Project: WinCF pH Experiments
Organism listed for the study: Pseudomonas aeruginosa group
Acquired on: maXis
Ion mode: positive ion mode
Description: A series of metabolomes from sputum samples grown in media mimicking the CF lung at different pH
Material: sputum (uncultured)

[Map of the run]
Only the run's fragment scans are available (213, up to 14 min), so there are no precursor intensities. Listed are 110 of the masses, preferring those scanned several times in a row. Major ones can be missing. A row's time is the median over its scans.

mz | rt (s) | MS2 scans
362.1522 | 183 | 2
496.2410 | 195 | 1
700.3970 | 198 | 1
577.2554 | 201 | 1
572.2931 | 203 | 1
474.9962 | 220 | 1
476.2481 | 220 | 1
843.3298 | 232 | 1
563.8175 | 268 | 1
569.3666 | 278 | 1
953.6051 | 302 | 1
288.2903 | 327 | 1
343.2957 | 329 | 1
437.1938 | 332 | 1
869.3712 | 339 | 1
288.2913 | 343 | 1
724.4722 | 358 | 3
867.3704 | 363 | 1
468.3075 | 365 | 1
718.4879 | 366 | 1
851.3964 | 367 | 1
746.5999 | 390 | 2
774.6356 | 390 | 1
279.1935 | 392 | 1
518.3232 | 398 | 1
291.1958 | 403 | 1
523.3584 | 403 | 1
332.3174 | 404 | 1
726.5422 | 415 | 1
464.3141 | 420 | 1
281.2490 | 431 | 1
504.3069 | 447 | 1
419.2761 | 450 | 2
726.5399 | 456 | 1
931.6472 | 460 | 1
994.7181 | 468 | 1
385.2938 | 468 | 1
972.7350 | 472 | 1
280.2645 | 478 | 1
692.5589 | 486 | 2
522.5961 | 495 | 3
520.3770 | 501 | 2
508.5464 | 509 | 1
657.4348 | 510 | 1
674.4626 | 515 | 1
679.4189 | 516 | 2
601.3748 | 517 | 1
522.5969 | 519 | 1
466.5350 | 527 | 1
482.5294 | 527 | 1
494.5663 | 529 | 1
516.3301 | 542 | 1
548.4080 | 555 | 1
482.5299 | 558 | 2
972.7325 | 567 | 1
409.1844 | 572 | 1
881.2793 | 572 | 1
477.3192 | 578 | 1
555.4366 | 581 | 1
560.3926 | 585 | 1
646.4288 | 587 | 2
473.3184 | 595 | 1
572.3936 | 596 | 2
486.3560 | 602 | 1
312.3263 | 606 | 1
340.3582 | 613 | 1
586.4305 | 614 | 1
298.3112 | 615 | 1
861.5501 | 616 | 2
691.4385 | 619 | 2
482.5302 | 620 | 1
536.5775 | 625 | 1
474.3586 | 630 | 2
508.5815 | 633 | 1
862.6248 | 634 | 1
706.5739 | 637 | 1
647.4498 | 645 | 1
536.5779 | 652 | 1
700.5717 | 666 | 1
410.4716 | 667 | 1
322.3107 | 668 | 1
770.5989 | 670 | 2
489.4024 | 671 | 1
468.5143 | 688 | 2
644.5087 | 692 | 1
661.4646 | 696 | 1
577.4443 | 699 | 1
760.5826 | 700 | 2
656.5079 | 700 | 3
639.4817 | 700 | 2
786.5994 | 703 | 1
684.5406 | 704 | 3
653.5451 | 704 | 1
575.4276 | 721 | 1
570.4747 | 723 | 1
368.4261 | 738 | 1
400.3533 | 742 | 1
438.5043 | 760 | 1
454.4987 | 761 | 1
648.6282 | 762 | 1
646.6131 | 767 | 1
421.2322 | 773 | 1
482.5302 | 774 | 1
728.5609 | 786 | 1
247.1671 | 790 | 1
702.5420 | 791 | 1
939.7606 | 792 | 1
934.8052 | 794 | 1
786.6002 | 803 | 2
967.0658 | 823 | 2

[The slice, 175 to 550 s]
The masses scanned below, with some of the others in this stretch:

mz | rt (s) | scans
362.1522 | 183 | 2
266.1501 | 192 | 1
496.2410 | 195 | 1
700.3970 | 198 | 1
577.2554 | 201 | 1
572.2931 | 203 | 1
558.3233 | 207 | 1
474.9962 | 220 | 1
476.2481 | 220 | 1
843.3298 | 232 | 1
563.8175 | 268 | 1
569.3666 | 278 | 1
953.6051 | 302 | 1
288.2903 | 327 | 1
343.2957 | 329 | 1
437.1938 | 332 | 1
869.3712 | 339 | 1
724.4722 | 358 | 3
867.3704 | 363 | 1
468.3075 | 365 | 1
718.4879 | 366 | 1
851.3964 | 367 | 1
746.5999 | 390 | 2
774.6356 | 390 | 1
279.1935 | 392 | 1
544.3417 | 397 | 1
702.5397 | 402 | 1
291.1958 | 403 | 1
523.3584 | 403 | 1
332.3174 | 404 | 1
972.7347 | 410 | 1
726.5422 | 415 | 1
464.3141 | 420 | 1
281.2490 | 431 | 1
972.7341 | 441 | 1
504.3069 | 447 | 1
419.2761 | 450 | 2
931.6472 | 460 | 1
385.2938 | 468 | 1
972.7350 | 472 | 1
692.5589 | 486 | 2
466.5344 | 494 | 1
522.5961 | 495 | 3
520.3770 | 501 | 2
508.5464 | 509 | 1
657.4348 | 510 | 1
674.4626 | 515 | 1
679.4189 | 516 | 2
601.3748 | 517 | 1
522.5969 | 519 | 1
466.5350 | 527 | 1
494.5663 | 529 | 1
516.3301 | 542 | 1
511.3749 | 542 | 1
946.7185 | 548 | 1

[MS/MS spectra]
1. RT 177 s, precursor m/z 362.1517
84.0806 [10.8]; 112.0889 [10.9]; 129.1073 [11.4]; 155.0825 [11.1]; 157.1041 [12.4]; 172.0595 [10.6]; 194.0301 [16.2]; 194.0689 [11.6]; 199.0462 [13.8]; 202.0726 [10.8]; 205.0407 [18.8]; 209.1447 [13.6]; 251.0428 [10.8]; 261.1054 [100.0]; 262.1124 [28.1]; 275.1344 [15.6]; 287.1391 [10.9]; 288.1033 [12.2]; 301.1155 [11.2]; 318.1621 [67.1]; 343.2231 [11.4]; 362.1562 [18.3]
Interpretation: Ion formula probably C18H21FN3O4+.
Peak assignments: 84.0806 C5H10N+ | 129.1073 C8H14F+ | 155.0825 C4H12FN2O3+ | 172.0595 C7H10NO4+ | 202.0726 C11H10N2O2+• | 205.0407 C10H6FN2O2+ | 209.1447 C12H18FN2+ | 262.1124 C14H15FN2O2+• | 288.1033 C16H15FNO3+ | 318.1621 C17H21FN3O2+

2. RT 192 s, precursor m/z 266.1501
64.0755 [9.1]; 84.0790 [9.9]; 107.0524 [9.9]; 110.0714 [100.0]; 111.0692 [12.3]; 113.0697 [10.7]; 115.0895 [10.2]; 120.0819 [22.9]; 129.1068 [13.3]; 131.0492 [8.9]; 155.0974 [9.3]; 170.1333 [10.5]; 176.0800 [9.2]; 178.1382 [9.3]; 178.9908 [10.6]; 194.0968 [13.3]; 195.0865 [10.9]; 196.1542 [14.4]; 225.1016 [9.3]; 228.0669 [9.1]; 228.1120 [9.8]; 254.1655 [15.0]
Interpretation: Not annotated.

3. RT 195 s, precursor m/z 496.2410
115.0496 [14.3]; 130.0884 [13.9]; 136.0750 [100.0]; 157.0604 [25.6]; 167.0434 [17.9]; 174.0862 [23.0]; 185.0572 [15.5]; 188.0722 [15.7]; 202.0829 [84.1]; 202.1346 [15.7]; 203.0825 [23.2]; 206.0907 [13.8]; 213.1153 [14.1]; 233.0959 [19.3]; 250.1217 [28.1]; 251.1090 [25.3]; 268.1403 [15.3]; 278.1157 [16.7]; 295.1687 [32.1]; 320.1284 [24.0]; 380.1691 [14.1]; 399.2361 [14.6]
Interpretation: Fragments with one fitting formula: 174.0862 C6H12N3O3+, 157.0604 C6H9N2O3+, 115.0496 C4H7N2O2+.

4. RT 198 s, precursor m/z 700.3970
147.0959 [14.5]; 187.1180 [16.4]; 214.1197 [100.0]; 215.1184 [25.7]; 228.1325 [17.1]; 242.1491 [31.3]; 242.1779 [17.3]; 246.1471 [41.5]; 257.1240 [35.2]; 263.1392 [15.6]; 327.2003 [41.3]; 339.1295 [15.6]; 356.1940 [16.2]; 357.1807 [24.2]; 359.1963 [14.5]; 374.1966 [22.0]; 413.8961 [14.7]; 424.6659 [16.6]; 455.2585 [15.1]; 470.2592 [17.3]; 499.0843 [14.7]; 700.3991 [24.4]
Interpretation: No confident match or formula.

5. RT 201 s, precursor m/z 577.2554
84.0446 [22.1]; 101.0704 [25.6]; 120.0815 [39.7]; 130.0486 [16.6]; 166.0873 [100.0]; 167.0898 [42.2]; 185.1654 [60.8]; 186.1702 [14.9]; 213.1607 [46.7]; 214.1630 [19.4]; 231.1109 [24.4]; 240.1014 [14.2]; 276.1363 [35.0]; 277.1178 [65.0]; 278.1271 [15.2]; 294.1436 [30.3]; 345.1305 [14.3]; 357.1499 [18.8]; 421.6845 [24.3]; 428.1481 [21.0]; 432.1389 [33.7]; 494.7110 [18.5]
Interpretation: Fragments with one fitting formula: 120.0815 C8H10N+, 101.0704 C4H9N2O+, 84.0446 C4H6NO+.

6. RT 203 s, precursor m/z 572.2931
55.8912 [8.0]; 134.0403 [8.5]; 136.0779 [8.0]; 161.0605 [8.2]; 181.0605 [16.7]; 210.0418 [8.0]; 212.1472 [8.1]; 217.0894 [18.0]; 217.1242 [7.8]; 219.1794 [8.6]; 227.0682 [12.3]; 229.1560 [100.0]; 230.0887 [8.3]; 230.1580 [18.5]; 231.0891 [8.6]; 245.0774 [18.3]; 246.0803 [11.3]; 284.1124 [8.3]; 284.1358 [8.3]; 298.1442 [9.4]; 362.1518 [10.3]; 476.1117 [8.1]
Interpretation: Ranked ion formulas (unconfirmed): C32H41F3N3OS+ 0.26.

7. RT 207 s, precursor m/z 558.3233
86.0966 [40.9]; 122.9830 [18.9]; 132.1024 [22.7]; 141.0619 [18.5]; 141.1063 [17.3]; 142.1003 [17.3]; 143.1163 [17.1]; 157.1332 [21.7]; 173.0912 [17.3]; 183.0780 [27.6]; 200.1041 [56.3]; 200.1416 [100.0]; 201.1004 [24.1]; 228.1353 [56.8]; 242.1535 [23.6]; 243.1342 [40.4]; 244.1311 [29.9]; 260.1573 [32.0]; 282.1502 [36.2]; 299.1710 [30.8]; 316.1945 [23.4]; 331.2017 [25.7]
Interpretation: Fragments with one fitting formula: 132.1024 C6H14NO2+, 86.0966 C5H12N+.

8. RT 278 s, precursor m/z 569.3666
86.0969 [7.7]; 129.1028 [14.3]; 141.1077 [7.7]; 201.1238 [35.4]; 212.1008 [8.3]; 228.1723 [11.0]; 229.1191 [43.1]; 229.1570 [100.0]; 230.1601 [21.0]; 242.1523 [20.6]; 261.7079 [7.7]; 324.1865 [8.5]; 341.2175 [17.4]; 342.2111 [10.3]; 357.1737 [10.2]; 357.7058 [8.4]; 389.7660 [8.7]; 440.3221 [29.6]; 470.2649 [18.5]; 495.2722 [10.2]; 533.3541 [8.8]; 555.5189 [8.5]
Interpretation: Ion formula probably C27H49N6O7+.
Peak assignments: 86.0969 C5H12N+ | 129.1028 C6H13N2O+ | 201.1238 C9H17N2O3+ | 324.1865 C11H26N5O6+ | 341.2175 C16H29N4O4+ | 440.3221 C22H42N5O4+

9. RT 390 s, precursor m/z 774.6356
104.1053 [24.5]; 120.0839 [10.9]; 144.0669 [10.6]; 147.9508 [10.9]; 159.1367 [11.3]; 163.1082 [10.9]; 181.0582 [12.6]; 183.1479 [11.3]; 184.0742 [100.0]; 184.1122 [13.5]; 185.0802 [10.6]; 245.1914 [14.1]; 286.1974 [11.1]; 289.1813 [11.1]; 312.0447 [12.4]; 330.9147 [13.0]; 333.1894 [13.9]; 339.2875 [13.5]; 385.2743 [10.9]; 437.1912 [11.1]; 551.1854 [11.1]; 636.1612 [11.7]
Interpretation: Lipid: PC O-36:1 (C44H88NO7P, [M+H]+).
Peak assignments: 184.1122 C13H14N+ | 245.1914 C17H25O+ | 289.1813 C18H25O3+ | 339.2875 C21H39O3+ | 385.2743 C25H37O3+

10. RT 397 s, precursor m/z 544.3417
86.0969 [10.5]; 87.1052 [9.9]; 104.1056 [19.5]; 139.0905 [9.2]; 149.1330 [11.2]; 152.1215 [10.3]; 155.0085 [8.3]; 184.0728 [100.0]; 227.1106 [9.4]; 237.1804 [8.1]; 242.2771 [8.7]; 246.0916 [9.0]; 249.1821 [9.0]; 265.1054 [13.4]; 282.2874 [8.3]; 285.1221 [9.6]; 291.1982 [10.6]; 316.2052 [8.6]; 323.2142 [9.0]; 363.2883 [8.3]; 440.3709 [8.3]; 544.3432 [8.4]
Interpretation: Lipid: LPC 20:4 (C28H50NO7P, [M+H]+).
Peak assignments: 86.0969 C5H12N+ | 149.1330 C11H17+ | 184.0728 C5H15NO4P+ | 246.0916 C17H12NO+ | 291.1982 C21H25N+• | 316.2052 C16H31NO3P+ | 363.2883 C23H39O3+ | 440.3709 C26H50NO4+ | 544.3432 precursor

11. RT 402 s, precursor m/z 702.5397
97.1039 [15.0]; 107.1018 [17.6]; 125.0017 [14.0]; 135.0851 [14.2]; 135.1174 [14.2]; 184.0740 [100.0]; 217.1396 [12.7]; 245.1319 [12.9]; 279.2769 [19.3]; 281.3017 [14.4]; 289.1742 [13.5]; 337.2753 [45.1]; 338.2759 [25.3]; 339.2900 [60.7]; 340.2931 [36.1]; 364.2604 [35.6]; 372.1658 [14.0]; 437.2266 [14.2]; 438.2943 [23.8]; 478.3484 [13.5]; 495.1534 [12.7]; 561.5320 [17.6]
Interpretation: Ion formula probably C39H77NO7P+. This scan alone may not settle the call.

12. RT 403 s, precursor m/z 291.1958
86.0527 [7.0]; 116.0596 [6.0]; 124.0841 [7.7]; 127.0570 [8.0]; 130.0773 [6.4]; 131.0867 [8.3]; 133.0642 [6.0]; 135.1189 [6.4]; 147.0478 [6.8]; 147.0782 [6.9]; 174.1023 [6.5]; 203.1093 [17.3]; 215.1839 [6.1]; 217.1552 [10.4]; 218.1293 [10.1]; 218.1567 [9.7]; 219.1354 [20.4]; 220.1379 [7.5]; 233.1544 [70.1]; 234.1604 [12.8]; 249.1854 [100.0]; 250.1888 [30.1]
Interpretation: The ion is C18H27O3+.
Peak assignments: 133.0642 C9H9O+ | 218.1293 C14H18O2+• | 233.1544 C15H21O2+ | 249.1854 C16H25O2+

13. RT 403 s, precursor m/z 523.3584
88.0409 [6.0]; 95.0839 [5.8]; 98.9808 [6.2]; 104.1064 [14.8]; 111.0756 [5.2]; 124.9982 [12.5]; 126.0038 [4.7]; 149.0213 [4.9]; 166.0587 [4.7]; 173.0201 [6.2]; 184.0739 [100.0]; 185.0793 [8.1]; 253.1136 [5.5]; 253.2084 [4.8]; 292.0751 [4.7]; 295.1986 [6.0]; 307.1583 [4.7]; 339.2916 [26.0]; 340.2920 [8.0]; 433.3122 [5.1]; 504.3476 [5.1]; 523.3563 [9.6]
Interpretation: Ion formula probably C26H53NO7P+. What was isolated is the M+1 isotope of that ion.

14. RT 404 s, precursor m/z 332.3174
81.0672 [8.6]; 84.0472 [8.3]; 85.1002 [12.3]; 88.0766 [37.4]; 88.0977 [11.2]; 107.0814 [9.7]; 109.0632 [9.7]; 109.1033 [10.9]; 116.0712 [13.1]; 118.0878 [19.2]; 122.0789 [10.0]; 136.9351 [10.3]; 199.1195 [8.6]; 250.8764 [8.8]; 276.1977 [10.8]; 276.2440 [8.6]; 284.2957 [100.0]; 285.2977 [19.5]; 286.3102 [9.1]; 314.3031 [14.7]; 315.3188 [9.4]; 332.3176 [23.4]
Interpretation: Ion formula probably C19H42NO3+. This scan alone may not settle the call.
Peak assignments: 85.1002 C6H13+ | 88.0766 C4H10NO+ | 116.0712 C5H10NO2+ | 284.2957 C18H38NO+ | 286.3102 C18H40NO+ | 314.3031 C19H40NO2+ | 332.3176 precursor

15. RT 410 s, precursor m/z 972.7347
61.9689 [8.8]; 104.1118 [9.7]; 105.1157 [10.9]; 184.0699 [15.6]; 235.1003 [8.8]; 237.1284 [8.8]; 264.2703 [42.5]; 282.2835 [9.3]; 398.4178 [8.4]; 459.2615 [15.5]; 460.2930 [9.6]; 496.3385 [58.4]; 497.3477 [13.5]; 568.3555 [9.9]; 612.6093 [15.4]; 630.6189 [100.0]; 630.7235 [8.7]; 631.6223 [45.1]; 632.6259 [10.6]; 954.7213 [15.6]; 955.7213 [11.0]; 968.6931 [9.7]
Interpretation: Likely formula C54H101NO13 ([M+H]+, ion C54H102NO13+).
Peak assignments: 237.1284 C17H17O+ | 459.2615 C26H37NO6+• | 460.2930 C23H42NO8+ | 497.3477 C28H49O7+ | 612.6093 C42H78NO+ | 630.6189 C42H80NO2+ | 954.7213 C54H100NO12+

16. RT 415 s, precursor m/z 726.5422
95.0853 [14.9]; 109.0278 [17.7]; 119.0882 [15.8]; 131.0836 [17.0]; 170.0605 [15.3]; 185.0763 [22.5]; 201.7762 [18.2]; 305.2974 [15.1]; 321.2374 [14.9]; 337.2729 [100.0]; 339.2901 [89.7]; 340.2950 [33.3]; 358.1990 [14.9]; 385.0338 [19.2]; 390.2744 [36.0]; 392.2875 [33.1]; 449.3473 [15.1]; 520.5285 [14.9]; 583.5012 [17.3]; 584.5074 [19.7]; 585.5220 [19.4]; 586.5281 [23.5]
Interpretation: Likely the lipid PE O-36:4 (C41H76NO7P, [M+H]+).
Peak assignments: 95.0853 C7H11+ | 109.0278 C6H5O2+ | 170.0605 C11H8NO+ | 337.2729 C21H37O3+ | 339.2901 C21H39O3+ | 390.2744 C20H41NO4P+ | 585.5220 C39H69O3+ | 586.5281 C35H73NO3P+

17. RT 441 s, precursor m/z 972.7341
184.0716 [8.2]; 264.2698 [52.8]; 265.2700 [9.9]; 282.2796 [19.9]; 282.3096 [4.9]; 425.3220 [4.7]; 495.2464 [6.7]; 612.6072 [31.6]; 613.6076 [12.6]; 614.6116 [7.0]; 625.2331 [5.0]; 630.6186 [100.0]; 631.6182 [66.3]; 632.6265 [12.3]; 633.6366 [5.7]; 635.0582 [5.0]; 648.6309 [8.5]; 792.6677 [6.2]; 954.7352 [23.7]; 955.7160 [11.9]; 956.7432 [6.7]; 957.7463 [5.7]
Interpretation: Likely formula C54H101NO13 ([M+H]+, ion C54H102NO13+). Likely class: Sphingolipids.
Peak assignments: 264.2698 C18H34N+ | 282.2796 C18H36NO+ | 425.3220 C32H41+ | 612.6072 C42H78NO+ | 630.6186 C42H80NO2+ | 648.6309 C42H82NO3+ | 792.6677 C48H90NO7+

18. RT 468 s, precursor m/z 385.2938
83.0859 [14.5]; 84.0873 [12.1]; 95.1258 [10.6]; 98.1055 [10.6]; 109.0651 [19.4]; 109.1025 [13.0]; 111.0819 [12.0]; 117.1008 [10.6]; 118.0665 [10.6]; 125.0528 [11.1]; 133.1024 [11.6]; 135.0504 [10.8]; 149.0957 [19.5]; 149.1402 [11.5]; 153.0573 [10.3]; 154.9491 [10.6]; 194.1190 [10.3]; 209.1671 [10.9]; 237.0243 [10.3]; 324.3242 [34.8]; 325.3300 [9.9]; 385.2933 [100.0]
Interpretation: Fragments with one fitting formula: 149.1402 C5H17N4O+, 109.0651 C7H9O+, 83.0859 C6H11+.

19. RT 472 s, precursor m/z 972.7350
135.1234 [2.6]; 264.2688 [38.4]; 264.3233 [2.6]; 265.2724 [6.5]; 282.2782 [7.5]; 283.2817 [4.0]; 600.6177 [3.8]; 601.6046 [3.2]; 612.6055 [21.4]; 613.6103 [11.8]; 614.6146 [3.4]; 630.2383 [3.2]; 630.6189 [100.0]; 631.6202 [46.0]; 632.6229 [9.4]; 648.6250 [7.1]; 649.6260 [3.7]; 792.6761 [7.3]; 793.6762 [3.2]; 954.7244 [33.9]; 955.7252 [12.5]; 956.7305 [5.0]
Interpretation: Likely formula C54H101NO13 ([M+H]+, ion C54H102NO13+). Likely class: Sphingolipids.
Peak assignments: 264.2688 C18H34N+ | 282.2782 C18H36NO+ | 612.6055 C42H78NO+ | 613.6103 C39H81O4+ | 630.6189 C42H80NO2+ | 648.6250 C42H82NO3+ | 954.7244 C54H100NO12+

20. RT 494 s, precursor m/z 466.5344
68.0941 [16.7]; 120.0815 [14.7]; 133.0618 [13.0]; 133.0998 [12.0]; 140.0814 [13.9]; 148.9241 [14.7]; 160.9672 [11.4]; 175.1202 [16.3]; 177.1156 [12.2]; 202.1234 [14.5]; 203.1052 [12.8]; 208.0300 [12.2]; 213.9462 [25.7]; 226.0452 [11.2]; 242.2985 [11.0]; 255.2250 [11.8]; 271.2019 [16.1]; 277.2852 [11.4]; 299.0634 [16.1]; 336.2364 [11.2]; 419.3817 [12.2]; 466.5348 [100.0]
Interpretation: Ion formula probably C32H68N+. Much of the strong signal is not assigned to this ion.

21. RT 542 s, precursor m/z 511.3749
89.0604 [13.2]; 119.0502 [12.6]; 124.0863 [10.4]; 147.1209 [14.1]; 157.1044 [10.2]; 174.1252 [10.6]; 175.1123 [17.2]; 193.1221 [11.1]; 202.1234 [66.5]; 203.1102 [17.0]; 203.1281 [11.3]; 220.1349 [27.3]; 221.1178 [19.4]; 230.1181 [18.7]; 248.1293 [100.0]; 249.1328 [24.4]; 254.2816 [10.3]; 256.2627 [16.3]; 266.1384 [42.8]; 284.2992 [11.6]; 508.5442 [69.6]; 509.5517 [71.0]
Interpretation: Likely formula C28H47NO6 ([M+NH4]+, ion C28H51N2O6+). This ion alone may not settle the call.
Peak assignments: 175.1123 C12H15O+ | 193.1221 C12H17O2+ | 202.1234 C13H16NO+ | 221.1178 C13H17O3+ | 230.1181 C14H16NO2+ | 248.1293 C14H18NO3+ | 256.2627 C16H34NO+ | 266.1384 C14H20NO4+

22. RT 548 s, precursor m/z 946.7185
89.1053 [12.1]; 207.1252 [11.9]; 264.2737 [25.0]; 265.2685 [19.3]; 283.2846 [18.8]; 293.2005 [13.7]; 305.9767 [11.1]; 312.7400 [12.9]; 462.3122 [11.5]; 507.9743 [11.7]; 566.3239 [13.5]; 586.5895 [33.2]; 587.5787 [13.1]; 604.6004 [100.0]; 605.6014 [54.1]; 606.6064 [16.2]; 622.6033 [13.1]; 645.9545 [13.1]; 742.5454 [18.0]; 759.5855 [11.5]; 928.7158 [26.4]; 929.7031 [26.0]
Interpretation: Likely the lipid Hex2Cer 40:1;O2 (C52H99NO13, [M+H]+).

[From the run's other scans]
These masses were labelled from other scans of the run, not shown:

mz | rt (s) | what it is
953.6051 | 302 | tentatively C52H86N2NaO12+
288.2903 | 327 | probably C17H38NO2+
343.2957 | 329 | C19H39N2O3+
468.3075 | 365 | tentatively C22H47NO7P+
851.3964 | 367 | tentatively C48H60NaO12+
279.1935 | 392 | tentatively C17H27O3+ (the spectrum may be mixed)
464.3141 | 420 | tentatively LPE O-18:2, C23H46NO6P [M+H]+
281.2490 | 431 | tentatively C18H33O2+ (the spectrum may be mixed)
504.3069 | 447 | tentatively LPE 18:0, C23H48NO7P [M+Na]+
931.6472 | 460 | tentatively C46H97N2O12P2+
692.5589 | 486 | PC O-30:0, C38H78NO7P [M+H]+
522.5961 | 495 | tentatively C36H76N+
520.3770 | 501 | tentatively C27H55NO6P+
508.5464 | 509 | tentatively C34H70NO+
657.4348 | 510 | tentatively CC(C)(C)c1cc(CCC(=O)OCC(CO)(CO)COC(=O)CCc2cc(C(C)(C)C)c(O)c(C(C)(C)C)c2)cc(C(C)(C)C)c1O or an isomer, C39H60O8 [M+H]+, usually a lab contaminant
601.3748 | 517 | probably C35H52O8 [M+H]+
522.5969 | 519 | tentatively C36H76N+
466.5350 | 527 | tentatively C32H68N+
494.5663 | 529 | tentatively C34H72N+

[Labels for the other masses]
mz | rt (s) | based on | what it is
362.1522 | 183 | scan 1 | tentatively C18H21FN3O4+
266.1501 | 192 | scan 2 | unlabelled
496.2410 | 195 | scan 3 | unlabelled
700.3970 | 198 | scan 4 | unlabelled
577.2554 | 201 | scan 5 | unlabelled
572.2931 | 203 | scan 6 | unlabelled
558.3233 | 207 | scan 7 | unlabelled
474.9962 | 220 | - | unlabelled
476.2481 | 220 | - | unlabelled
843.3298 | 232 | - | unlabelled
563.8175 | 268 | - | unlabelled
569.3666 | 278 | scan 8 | tentatively C27H49N6O7+
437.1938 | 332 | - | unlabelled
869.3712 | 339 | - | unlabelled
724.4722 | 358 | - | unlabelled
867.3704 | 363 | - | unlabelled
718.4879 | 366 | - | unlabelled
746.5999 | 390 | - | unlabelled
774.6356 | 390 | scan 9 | PC O-36:1, C44H88NO7P [M+H]+
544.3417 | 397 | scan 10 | LPC 20:4, C28H50NO7P [M+H]+
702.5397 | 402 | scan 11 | tentatively C39H77NO7P+
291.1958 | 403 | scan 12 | C18H27O3+
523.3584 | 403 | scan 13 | perhaps an isotope peak of C26H53NO7P+
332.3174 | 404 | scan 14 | tentatively C19H42NO3+
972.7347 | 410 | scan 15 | probably C54H101NO13 [M+H]+
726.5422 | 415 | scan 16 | likely PE O-36:4, C41H76NO7P [M+H]+
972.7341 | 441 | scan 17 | probably C54H101NO13 [M+H]+
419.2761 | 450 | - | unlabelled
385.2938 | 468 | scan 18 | unlabelled
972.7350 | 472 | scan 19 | probably C54H101NO13 [M+H]+
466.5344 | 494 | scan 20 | tentatively C32H68N+ (the spectrum may be mixed)
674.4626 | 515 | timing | probably [M+NH4]+ of the molecule that gives 657.4348 (C39H60O8), usually a lab contaminant
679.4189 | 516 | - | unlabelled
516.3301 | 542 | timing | probably [M+Na]+ of the molecule that gives 511.3749 (C28H47NO6)
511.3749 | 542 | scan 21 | probably C28H47NO6 [M+NH4]+
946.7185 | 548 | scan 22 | likely Hex2Cer 40:1;O2, C52H99NO13 [M+H]+

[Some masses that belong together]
- At 510 s, 2 masses probably come from one molecule, tentatively CC(C)(C)c1cc(CCC(=O)OCC(CO)(CO)COC(=O)CCc2cc(C(C)(C)C)c(O)c(C(C)(C)C)c2)cc(C(C)(C)C)c1O or an isomer (C39H60O8), usually a lab contaminant: 657.4348 [M+H]+ and 674.4626 [M+NH4]+.
- At 542 s, 2 masses probably come from one molecule, C28H47NO6: 511.3749 [M+NH4]+ and 516.3301 [M+Na]+.